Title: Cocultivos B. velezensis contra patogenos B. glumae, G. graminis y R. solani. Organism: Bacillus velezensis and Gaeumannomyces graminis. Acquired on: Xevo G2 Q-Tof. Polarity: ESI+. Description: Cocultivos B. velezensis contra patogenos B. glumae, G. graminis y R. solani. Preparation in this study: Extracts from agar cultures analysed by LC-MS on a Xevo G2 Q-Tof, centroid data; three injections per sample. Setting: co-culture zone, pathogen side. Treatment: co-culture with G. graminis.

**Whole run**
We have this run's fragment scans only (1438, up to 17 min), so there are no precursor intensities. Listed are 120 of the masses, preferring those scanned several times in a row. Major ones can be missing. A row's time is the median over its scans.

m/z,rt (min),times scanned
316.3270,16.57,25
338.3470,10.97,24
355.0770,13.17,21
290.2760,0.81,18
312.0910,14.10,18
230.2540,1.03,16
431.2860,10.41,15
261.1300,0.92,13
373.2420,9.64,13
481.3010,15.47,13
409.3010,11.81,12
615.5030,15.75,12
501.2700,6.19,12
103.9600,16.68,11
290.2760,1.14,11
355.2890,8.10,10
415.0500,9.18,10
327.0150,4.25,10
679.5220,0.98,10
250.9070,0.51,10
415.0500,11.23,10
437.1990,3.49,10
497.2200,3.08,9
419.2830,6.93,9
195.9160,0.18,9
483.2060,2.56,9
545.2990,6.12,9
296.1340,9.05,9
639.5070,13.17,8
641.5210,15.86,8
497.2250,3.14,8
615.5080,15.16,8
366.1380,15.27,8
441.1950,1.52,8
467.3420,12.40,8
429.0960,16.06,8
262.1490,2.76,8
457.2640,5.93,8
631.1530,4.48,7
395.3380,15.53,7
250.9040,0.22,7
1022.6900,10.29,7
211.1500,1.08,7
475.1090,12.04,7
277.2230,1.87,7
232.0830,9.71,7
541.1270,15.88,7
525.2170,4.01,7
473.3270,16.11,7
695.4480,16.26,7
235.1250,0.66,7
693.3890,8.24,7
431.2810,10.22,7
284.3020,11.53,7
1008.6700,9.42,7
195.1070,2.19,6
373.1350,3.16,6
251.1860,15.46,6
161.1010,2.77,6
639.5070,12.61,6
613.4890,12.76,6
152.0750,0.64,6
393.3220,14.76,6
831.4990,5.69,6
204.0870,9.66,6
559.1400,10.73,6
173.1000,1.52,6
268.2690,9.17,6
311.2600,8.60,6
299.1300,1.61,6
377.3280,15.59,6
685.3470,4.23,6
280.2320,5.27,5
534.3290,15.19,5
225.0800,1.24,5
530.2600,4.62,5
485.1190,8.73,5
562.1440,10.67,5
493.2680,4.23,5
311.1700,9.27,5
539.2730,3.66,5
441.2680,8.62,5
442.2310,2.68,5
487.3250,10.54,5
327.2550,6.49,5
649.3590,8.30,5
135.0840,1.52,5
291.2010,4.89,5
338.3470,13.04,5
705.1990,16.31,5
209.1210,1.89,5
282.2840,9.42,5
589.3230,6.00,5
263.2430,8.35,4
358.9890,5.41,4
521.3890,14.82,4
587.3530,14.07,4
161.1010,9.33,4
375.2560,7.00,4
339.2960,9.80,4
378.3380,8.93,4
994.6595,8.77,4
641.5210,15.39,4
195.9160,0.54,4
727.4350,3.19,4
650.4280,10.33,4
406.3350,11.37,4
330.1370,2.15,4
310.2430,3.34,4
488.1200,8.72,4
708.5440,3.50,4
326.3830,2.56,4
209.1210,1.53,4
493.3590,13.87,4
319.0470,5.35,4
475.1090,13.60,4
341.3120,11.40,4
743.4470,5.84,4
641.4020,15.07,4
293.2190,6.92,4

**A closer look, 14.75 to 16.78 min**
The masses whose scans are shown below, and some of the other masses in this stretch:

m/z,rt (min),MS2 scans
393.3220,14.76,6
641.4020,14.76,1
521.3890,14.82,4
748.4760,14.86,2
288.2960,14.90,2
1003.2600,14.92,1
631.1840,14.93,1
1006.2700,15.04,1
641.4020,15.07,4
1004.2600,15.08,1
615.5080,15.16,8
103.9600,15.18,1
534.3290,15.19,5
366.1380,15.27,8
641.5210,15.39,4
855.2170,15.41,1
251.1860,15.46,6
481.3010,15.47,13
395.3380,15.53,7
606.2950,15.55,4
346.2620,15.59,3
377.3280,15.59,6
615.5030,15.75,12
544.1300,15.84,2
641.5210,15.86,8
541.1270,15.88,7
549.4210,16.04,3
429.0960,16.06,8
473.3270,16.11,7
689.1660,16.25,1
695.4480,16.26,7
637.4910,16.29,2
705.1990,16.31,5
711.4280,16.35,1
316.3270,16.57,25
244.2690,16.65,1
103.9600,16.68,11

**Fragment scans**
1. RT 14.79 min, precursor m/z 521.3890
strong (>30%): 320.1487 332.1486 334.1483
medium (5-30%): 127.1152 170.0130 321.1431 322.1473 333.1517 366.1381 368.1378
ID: Best ion formula, uncertain: C31H53O6+. A better scan would help confirm this. Much of the strong signal is not assigned to this ion.

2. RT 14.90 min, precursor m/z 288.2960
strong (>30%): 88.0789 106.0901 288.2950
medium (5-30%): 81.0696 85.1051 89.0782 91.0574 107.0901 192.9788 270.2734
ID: No formula scored well. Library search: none.

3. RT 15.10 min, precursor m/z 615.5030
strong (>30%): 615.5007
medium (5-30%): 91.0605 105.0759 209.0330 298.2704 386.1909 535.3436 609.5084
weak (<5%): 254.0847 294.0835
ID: No formula scored well. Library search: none.

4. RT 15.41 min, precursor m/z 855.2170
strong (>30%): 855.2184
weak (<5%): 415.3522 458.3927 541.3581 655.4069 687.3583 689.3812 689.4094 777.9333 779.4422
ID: Best ion formula, uncertain: C42H40NaO18+.

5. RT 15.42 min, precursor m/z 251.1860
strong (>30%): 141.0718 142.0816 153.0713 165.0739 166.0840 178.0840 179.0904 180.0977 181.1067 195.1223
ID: Precursor loses C4H8 to 195.1223. No formula scored well. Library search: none.

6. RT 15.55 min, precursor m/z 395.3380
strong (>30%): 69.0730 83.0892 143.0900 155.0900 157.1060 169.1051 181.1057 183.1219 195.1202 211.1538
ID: Formula candidates: C25H47OS+, score 0.15. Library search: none.

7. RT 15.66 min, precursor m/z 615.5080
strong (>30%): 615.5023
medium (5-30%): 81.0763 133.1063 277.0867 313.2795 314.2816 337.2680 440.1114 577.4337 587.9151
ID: No formula scored well. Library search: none.

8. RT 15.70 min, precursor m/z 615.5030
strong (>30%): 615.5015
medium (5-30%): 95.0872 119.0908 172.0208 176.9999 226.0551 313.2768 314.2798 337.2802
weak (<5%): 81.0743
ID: Best ion formula, uncertain: C39H67O5+. A better scan would help confirm this.

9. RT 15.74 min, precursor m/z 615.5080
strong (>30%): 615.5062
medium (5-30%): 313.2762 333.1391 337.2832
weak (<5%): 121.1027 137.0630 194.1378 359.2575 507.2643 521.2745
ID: Low-mass fragments fit 121.1027 C9H13+. No formula scored well. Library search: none.

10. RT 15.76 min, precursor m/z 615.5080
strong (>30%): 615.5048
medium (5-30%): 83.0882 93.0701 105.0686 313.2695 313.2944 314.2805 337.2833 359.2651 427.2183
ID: Low-mass fragments fit 93.0701 C7H9+. No formula scored well. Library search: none.

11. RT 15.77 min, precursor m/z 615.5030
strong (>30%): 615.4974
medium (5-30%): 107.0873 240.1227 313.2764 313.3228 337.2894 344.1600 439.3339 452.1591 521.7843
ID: No formula scored well. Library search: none.

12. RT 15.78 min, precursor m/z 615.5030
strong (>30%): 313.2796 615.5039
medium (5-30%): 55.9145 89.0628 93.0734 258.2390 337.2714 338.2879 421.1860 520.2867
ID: Best ion formula, uncertain: C39H67O5+. A better scan would help confirm this.

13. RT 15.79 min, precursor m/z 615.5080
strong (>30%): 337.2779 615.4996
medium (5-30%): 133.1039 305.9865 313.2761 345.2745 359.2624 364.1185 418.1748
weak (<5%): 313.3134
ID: No formula scored well. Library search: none.

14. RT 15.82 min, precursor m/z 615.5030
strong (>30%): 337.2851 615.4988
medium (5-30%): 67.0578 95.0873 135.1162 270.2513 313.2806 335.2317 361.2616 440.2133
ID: No formula scored well. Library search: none.

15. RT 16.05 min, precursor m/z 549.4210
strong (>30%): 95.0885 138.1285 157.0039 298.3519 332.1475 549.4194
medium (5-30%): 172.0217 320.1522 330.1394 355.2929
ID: Low-mass fragments fit 138.1285 C9H16N+. No formula scored well. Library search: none.

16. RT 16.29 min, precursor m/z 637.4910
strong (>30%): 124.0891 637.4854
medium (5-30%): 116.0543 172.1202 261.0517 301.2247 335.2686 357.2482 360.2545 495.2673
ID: Low-mass fragments fit 172.1202 C6H14N5O+. No formula scored well. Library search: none.

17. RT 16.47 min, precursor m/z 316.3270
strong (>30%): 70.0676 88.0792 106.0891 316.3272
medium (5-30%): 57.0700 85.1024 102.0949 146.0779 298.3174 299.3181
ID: Low-mass fragments fit 85.1024 C6H13+, 57.0700 C4H9+. No formula scored well. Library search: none.

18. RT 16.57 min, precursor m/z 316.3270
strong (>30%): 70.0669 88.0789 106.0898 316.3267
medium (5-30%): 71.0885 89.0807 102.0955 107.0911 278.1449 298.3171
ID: Precursor loses H2O to 298.3171. No formula scored well. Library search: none.

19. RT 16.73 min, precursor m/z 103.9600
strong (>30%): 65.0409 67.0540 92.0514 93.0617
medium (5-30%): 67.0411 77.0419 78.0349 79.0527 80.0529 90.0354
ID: No formula scored well. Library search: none.

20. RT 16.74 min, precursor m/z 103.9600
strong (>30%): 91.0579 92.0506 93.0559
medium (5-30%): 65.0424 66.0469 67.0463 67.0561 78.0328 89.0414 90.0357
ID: No formula scored well. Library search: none.

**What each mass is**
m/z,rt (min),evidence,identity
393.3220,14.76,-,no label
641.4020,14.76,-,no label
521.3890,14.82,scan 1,tentatively C31H53O6+ (the spectrum may be mixed)
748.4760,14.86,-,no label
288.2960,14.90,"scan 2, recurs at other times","no label (perhaps background, or a peak's tail)"
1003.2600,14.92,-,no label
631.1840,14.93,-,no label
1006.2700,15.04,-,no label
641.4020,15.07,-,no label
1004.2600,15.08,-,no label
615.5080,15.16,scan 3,no label
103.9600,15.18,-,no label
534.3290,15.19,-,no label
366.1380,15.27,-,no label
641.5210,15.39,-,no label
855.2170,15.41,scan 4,tentatively C42H40NaO18+
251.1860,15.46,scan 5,no label
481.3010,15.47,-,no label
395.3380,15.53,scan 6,no label
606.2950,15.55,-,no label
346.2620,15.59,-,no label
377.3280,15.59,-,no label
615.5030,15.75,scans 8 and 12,tentatively C39H67O5+
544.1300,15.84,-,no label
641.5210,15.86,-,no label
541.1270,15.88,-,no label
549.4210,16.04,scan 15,no label
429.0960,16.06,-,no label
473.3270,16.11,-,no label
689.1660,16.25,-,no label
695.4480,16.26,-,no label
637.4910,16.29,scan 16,no label
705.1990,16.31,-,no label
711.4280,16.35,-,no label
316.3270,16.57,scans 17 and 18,no label
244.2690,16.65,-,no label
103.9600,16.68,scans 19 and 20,no label